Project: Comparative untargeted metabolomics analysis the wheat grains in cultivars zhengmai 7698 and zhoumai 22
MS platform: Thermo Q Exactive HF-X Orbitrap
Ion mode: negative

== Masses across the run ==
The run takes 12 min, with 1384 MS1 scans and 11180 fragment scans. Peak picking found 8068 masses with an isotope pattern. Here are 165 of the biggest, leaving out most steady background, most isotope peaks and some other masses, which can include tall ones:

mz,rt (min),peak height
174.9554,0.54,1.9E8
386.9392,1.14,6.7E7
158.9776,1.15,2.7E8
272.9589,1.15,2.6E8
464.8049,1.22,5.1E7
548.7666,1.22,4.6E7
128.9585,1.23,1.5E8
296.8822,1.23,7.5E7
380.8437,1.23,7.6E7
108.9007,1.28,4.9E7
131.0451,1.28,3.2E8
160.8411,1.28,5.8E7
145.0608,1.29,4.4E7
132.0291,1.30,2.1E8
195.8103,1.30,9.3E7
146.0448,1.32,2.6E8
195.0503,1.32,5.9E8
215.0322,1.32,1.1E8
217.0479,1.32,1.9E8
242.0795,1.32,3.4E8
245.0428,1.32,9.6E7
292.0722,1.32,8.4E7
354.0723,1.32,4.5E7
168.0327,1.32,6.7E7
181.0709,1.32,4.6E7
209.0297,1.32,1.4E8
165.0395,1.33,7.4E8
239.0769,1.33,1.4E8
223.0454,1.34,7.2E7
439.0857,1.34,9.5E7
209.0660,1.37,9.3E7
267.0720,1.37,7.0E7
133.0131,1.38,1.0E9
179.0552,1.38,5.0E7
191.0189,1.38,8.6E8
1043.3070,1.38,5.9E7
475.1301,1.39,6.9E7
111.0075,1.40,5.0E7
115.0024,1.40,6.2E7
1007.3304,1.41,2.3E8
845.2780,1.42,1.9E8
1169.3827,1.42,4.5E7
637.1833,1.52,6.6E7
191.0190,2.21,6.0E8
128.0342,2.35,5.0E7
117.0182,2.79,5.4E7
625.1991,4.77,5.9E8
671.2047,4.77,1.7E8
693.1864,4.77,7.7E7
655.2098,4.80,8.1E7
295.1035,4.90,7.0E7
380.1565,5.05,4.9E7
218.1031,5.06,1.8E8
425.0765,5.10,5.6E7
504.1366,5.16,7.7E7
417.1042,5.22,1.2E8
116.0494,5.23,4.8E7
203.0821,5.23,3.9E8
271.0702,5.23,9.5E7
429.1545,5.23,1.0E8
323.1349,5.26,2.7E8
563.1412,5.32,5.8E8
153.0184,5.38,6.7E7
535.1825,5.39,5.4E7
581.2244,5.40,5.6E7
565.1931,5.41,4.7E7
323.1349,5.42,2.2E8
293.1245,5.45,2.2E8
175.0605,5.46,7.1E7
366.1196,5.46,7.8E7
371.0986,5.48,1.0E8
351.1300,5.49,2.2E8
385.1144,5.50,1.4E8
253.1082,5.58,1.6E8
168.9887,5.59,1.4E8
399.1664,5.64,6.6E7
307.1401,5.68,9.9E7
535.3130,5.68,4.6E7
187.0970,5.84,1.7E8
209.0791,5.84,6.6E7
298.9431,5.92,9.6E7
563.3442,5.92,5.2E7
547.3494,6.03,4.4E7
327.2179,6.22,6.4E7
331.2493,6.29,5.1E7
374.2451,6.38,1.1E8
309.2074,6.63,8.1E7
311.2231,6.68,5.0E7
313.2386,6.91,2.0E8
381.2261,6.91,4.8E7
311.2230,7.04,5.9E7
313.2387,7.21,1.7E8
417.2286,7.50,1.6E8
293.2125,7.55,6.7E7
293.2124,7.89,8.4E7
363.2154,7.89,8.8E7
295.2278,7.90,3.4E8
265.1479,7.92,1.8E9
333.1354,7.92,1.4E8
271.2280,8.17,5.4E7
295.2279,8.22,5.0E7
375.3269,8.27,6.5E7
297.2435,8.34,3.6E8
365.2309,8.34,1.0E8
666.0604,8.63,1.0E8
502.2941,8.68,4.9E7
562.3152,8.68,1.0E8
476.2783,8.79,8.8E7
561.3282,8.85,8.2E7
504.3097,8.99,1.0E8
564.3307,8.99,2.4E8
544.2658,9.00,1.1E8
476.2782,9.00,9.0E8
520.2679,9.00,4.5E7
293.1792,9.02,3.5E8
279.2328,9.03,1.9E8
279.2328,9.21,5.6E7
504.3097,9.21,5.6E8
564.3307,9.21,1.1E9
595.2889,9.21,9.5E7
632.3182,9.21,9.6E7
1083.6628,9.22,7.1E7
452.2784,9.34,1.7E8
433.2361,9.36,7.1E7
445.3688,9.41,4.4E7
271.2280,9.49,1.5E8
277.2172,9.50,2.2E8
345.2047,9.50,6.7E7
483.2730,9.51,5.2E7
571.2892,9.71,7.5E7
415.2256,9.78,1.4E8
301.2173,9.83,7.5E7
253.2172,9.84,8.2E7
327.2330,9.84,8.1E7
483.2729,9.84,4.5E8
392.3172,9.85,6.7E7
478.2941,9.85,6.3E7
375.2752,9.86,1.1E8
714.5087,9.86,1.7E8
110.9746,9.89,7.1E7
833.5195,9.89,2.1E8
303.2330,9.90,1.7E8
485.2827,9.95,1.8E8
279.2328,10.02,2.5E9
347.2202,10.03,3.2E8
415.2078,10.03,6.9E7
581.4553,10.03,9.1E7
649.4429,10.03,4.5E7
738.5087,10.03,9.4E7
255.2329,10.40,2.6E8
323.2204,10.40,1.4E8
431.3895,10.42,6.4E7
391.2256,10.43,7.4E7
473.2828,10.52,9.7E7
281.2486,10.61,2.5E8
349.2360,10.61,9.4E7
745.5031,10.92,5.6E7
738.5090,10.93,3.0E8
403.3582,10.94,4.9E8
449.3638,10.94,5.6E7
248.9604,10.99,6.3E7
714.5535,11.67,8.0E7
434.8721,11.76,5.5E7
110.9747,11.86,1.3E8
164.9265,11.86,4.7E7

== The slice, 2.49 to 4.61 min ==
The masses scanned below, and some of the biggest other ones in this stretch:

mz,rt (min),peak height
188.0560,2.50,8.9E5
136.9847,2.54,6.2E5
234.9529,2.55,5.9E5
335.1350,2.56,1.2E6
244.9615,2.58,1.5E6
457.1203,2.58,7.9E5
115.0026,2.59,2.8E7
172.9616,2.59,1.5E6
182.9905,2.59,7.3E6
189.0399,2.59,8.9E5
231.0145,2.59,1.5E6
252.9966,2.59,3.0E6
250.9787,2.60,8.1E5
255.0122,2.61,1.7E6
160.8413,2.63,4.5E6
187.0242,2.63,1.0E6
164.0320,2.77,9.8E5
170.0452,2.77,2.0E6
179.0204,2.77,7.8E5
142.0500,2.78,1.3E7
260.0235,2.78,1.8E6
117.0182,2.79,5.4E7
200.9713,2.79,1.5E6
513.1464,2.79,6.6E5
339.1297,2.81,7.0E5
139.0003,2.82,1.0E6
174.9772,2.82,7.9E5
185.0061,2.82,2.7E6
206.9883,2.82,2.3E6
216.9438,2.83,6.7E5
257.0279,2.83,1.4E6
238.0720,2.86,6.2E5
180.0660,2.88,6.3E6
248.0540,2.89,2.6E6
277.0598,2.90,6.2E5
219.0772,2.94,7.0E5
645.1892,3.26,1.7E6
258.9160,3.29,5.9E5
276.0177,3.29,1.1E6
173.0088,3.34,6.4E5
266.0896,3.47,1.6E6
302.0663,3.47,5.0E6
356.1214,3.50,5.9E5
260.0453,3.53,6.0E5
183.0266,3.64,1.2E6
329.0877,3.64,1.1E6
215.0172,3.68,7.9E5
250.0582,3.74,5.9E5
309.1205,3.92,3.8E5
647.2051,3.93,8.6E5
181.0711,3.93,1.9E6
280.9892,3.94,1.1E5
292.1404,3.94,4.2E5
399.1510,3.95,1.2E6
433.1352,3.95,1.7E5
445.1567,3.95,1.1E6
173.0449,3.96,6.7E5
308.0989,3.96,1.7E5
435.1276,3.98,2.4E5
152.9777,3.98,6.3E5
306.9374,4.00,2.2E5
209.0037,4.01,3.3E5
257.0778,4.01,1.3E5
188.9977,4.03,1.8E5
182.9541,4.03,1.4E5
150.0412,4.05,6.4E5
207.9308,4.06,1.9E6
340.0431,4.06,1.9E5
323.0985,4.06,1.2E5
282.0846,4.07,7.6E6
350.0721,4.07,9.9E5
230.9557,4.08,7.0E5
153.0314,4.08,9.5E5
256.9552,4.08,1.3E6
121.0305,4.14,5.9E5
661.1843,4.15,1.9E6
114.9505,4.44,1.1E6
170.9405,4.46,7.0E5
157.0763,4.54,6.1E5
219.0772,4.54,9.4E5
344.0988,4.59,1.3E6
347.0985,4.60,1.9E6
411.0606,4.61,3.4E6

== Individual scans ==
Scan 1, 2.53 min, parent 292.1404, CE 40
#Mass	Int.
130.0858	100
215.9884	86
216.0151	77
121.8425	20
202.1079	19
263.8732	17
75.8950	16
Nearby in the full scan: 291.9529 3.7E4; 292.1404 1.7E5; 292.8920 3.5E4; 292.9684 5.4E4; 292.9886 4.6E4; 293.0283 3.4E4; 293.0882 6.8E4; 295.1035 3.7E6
Ion formula probably C12H22NO7-. Much of the strong signal is not assigned to this ion.

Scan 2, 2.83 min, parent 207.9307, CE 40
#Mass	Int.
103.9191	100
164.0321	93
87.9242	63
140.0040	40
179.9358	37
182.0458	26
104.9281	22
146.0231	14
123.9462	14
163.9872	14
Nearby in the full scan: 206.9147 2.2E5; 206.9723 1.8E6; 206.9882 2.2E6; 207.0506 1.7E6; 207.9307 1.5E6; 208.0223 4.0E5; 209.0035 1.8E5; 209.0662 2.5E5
Reads as inorganic or metal-containing ion.

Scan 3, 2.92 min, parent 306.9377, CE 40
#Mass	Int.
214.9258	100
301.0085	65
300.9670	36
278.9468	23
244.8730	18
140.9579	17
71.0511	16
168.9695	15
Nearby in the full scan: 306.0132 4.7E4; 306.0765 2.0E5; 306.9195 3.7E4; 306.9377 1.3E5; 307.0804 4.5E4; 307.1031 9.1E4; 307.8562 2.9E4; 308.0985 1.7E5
Reads as inorganic or metal-containing ion. The spectrum may be mixed.

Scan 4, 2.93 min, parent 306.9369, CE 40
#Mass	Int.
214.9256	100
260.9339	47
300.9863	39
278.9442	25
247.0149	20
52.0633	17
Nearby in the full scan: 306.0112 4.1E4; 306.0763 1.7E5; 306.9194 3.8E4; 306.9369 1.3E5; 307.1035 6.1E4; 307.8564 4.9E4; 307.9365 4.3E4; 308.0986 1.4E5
Reads as inorganic or metal-containing ion. The spectrum may be mixed.

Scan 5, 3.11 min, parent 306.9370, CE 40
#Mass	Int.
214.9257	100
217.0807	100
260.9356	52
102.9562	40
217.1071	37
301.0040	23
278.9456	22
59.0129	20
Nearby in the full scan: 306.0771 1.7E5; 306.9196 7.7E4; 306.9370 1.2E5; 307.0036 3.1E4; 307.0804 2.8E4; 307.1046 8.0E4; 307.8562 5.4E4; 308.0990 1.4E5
Reads as inorganic or metal-containing ion. The spectrum may be mixed.

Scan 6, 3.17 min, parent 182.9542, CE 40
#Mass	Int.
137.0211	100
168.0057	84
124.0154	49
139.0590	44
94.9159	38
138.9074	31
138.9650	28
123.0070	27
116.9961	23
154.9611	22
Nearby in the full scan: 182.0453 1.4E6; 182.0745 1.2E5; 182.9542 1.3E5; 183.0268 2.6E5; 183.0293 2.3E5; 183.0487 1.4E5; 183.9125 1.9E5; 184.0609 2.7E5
Formula: undetermined. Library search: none. The spectrum may be mixed.

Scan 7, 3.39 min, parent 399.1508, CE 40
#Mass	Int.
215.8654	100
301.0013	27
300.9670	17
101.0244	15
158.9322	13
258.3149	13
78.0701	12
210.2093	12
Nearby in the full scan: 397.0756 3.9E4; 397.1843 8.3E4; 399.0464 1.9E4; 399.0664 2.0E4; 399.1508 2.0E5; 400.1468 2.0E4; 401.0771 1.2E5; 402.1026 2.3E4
Ion formula probably C15H27O12-. This scan alone may not settle the call. Much of the strong signal is not assigned to this ion.

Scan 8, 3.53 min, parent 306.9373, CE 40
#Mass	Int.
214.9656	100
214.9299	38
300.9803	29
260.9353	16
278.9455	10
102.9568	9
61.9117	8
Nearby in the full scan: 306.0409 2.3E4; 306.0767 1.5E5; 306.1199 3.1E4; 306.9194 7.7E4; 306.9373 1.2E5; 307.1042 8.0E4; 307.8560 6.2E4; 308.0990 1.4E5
Reads as inorganic or metal-containing ion. The spectrum may be mixed.

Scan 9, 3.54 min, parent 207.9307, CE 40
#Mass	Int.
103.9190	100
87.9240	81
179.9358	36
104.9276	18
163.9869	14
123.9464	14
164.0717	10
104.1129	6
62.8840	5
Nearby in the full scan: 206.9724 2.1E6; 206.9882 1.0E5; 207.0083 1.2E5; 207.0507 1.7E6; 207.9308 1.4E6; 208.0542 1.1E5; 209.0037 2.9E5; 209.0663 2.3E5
Reads as inorganic or metal-containing ion.

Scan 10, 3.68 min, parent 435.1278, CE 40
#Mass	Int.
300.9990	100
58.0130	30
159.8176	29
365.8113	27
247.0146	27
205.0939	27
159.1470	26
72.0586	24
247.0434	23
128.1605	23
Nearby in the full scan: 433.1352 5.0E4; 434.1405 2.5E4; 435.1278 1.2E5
This mass peaks at the same time as that of scan 7, and together they fit one molecule, C15H28O12, as [M-H]- there and [M+Cl]- here. That would make the ion C15H28ClO12-.

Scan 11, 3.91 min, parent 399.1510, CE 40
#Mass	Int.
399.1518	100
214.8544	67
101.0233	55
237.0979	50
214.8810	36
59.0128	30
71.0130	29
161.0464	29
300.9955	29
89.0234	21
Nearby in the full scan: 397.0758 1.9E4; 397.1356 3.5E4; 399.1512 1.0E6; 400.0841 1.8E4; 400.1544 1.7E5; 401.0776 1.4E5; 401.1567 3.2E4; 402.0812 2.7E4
Formula: undetermined. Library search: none.

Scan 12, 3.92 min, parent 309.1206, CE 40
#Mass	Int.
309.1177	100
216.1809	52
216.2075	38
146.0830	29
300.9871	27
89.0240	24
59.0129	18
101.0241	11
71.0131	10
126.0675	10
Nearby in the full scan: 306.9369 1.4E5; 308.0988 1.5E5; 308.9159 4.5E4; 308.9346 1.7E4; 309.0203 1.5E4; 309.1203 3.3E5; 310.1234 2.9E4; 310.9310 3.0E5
Ion formula probably C12H21O9-. This scan alone may not settle the call.

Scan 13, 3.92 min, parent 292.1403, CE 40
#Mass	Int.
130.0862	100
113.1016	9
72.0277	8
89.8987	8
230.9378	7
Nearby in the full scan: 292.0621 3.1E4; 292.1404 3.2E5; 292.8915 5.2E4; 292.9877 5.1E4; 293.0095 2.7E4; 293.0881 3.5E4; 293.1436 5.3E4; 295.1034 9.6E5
Likely formula C12H23NO7 ([M-H]-, ion C12H22NO7-).
Fragment ions: 130.0862: C6H12NO2-
Chance of each structure for C12H23NO7 [M-H]-: 0.14 CC(C)CC(N)C(=O)OC1C(O)C(O)OC(CO)C1O; 0.06 CC(C)CC(N)C(=O)OCC1OC(O)C(O)C(O)C1O; 0.04 CCC(C)C(N)C(=O)OC1C(O)C(O)OC(CO)C1O; 0.76 none of these

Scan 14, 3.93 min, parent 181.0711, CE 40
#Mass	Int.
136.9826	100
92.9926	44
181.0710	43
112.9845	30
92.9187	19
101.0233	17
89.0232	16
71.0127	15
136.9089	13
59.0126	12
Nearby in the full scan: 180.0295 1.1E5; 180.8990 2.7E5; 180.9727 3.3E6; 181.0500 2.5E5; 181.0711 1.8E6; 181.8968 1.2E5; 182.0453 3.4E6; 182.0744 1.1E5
Ion formula C6H13O6-; adduct and structure open. This scan alone may not settle the call. Much of the strong signal is not assigned to this ion. The spectrum may be mixed.

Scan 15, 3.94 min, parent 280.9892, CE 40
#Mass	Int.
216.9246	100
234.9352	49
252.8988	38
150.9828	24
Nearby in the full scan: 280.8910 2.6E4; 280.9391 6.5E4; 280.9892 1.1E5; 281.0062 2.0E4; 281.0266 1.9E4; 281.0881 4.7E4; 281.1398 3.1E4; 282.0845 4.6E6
Reads as inorganic or metal-containing ion. The spectrum may be mixed.

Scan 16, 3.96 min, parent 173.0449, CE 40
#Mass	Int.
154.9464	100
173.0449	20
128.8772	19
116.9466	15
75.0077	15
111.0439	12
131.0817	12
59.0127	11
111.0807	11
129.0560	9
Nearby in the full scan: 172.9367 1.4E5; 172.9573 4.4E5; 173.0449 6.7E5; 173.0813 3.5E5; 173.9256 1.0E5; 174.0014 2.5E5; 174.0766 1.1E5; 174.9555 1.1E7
Ion formula probably C7H9O5-. Much of the strong signal is not assigned to this ion. The spectrum may be mixed.

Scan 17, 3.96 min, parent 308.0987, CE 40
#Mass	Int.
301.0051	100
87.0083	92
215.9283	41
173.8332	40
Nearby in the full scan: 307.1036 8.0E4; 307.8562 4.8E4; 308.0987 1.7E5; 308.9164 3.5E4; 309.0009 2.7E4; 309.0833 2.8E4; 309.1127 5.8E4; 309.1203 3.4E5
Ion formula probably C11H18NO9-. Much of the strong signal is not assigned to this ion.

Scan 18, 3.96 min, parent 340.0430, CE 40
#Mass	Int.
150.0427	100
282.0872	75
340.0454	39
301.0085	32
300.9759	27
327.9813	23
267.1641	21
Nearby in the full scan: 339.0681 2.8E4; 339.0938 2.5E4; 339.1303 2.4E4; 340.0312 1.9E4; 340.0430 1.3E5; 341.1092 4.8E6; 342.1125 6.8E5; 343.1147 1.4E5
Ion formula probably C10H12ClN5NaO5-. This ion alone may not settle the call. Much of the strong signal is not assigned to this ion.

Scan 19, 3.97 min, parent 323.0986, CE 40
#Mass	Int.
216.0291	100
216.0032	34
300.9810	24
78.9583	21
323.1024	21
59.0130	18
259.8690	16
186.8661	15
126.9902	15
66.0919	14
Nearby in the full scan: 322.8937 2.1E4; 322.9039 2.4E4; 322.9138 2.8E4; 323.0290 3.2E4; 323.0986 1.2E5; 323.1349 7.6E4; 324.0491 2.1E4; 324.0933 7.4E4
Ion formula C12H19O10-; adduct and structure open. This scan alone may not settle the call. The spectrum may be mixed.

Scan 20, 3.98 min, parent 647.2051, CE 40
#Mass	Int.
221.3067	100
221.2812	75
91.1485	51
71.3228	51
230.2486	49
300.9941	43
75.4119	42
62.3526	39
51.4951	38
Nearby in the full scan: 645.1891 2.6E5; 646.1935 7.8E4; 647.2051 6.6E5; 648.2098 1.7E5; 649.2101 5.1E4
Ion formula probably C24H39O20-. This scan alone may not settle the call. Much of the strong signal is not assigned to this ion.

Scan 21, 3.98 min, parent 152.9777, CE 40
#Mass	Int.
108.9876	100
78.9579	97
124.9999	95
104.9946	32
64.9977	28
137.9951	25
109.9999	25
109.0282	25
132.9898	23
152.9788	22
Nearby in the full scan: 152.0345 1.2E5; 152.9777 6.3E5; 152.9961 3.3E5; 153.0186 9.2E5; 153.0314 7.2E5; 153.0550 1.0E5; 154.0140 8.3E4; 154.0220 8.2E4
Losses from the precursor: CO2 to 108.9876. Formula: undetermined. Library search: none. The spectrum may be mixed.

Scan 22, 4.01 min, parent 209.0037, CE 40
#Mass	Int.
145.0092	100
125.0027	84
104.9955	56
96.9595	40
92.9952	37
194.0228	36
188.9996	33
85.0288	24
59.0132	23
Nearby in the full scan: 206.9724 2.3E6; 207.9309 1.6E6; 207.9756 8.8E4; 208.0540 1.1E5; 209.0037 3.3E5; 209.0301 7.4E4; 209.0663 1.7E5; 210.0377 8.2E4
Formula: undetermined. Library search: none. The spectrum may be mixed.

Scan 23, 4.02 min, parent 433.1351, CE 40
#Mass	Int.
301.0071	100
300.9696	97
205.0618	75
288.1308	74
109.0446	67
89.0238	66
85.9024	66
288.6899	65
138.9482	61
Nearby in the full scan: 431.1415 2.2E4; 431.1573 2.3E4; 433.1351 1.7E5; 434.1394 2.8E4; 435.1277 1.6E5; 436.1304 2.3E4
Ion formula probably C18H25O12-. This scan alone may not settle the call. Much of the strong signal is not assigned to this ion.

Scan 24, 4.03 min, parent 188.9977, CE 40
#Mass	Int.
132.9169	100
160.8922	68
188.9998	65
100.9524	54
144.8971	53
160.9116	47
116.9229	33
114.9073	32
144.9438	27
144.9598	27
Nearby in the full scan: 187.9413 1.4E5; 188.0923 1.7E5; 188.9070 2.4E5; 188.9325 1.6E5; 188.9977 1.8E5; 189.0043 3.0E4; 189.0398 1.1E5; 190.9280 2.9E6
Reads as inorganic or metal-containing ion. The spectrum may be mixed.

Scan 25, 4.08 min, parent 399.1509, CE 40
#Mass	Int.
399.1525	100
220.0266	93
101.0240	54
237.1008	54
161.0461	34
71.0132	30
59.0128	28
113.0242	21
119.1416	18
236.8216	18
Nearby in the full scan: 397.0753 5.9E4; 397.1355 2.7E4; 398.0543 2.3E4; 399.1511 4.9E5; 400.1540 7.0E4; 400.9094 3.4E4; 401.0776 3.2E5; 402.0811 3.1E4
Formula: undetermined. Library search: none.

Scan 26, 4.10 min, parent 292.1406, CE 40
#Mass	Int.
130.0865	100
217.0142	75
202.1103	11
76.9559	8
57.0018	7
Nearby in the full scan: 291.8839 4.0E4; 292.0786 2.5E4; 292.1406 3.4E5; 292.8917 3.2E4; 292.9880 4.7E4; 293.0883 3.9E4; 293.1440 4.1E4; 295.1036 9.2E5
Ion formula probably C12H22NO7-.
Fragment ions: 130.0865: C6H12NO2-

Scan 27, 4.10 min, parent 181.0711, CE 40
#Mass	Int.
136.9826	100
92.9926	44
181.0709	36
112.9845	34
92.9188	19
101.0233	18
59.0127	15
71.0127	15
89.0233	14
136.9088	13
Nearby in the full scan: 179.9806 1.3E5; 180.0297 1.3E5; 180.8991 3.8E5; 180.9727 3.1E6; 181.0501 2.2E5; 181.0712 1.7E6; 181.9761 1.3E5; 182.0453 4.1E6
Ion formula C6H13O6-; adduct and structure open. This scan alone may not settle the call. Much of the strong signal is not assigned to this ion. The spectrum may be mixed.

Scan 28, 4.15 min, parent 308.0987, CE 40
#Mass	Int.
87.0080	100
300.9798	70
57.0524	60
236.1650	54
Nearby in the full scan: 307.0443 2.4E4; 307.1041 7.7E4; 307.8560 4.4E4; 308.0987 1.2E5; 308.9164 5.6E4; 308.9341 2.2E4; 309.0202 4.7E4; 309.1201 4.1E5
Likely formula C11H19NO9 ([M-H]-, ion C11H18NO9-). Much of the strong signal is not assigned to this ion.

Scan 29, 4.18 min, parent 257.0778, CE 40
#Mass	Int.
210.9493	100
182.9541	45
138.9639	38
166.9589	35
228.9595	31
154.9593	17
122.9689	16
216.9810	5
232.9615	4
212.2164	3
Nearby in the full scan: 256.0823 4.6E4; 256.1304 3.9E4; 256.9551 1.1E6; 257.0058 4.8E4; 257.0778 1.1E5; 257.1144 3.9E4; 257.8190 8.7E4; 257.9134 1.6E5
Reads as inorganic or metal-containing ion. The spectrum may be mixed.

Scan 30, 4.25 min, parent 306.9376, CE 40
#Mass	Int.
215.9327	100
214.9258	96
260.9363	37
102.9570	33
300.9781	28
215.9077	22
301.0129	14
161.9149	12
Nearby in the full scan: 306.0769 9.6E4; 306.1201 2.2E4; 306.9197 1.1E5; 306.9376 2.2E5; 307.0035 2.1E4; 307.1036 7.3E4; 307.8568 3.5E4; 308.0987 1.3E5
Reads as inorganic or metal-containing ion.

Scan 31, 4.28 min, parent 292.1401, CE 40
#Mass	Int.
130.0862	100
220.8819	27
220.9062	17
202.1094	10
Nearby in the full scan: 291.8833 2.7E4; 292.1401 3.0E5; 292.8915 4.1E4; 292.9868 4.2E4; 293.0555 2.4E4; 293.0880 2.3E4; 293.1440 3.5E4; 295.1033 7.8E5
Ion formula C12H22NO7-; adduct and structure open.
Fragment ions: 130.0862: C6H12NO2-

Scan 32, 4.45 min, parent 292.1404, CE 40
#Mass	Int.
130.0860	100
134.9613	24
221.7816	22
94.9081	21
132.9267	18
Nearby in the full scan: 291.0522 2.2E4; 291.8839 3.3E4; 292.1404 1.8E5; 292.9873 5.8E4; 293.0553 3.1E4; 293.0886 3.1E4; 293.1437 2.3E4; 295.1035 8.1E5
Ion formula C12H22NO7-; adduct and structure open.
Fragment ions: 130.0860: C6H12NO2-
Chance of each structure for C12H23NO7 [M-H]-: 0.09 CC(C)CC(N)C(=O)OC1C(O)C(O)OC(CO)C1O; 0.04 CC(C)CC(N)C(=O)OCC1OC(O)C(O)C(O)C1O; 0.03 CCC(C)C(N)C(=O)OC1C(O)C(O)OC(CO)C1O; 0.84 none of these

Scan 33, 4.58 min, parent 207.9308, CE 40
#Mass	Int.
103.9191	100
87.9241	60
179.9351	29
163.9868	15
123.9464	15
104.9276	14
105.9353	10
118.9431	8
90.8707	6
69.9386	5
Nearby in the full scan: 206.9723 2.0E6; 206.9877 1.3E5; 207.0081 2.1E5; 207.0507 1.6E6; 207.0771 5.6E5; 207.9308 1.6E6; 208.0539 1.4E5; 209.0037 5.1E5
Reads as inorganic or metal-containing ion.

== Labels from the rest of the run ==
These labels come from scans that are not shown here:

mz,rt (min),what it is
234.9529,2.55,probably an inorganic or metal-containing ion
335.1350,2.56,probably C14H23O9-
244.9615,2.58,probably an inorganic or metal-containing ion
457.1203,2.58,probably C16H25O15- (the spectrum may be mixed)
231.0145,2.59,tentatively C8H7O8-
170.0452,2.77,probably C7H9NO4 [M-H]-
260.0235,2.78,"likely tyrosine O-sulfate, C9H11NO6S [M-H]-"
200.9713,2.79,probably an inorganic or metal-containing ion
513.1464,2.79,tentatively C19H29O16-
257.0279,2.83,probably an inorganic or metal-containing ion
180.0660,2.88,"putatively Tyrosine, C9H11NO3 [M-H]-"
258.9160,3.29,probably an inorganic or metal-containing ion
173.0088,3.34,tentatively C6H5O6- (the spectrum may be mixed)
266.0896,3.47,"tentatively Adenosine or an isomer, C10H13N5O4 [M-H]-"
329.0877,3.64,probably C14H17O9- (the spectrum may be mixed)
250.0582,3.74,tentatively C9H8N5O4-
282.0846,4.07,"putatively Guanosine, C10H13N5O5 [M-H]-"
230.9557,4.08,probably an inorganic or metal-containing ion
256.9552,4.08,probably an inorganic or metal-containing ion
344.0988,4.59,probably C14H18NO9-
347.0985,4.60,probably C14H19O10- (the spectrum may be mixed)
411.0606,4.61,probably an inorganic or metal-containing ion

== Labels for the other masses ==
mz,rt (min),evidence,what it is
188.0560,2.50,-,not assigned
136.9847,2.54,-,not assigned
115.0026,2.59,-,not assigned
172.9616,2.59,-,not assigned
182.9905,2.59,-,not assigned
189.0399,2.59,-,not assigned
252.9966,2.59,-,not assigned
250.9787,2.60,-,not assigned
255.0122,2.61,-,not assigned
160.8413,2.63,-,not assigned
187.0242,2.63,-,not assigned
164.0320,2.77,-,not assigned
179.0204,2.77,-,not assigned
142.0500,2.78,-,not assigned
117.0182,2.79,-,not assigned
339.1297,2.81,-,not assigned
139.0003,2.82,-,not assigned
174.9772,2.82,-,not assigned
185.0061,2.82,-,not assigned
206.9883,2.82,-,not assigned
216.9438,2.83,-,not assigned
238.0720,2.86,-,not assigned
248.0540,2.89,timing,probably [M-H+HCOONa]- of the molecule that gives 180.0660 (putatively Tyrosine)
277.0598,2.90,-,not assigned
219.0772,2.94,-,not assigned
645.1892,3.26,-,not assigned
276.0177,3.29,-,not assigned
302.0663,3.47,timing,probably [M+Cl]- of the molecule that gives 266.0896 (tentatively Adenosine or an isomer)
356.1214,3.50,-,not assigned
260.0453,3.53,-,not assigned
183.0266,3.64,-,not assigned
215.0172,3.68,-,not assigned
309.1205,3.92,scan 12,tentatively C12H21O9-
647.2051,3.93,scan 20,tentatively C24H39O20- (the spectrum may be mixed)
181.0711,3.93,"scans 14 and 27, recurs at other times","probably C6H13O6- (the spectrum may be mixed) (perhaps background, or a peak's tail)"
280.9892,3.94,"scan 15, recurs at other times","probably an inorganic or metal-containing ion (perhaps background, or a peak's tail)"
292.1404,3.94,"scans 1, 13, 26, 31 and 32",probably C12H23NO7 [M-H]-
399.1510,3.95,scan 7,"tentatively C15H27O12- (the spectrum may be mixed), which with 445.1567 and 435.1276 fits [M-H]- of C15H28O12"
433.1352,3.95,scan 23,tentatively C18H25O12- (the spectrum may be mixed)
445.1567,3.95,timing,probably [M+HCOO]- of the molecule that gives 399.1510 (tentatively C15H28O12)
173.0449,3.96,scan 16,tentatively C7H9O5- (the spectrum may be mixed)
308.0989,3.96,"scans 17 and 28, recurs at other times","probably C11H19NO9 [M-H]- (the spectrum may be mixed) (perhaps background, or a peak's tail)"
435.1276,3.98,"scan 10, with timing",probably [M+Cl]- of the molecule that gives 399.1510 (tentatively C15H28O12)
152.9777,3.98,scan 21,not assigned
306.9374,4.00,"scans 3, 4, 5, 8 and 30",probably an inorganic or metal-containing ion
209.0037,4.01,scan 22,not assigned
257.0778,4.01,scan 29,probably an inorganic or metal-containing ion
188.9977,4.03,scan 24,probably an inorganic or metal-containing ion
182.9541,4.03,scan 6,not assigned
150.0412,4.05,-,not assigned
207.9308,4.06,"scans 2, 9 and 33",probably an inorganic or metal-containing ion
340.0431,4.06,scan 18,tentatively C10H12ClN5NaO5- (the spectrum may be mixed)
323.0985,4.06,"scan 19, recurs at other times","probably C12H19O10- (the spectrum may be mixed) (perhaps background, or a peak's tail)"
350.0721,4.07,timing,probably [M-H+HCOONa]- of the molecule that gives 282.0846 (putatively Guanosine)
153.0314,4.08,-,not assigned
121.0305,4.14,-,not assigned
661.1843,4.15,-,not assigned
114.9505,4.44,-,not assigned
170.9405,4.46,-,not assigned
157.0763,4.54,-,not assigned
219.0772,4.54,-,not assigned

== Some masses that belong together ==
- At 2.88 min, 2 masses probably come from one molecule, putatively Tyrosine (C9H11NO3): 180.0660 [M-H]- and 248.0540 [M-H+HCOONa]-.
- At 3.47 min, 2 masses probably come from one molecule, tentatively Adenosine or an isomer (C10H13N5O4): 266.0896 [M-H]- and 302.0663 [M+Cl]-.
- At 3.95 min, 3 masses probably come from one molecule, C15H28O12: 399.1510 [M-H]-, 445.1567 [M+HCOO]- and 435.1276 [M+Cl]-.
- At 4.07 min, 2 masses probably come from one molecule, putatively Guanosine (C10H13N5O5): 282.0846 [M-H]- and 350.0721 [M-H+HCOONa]-.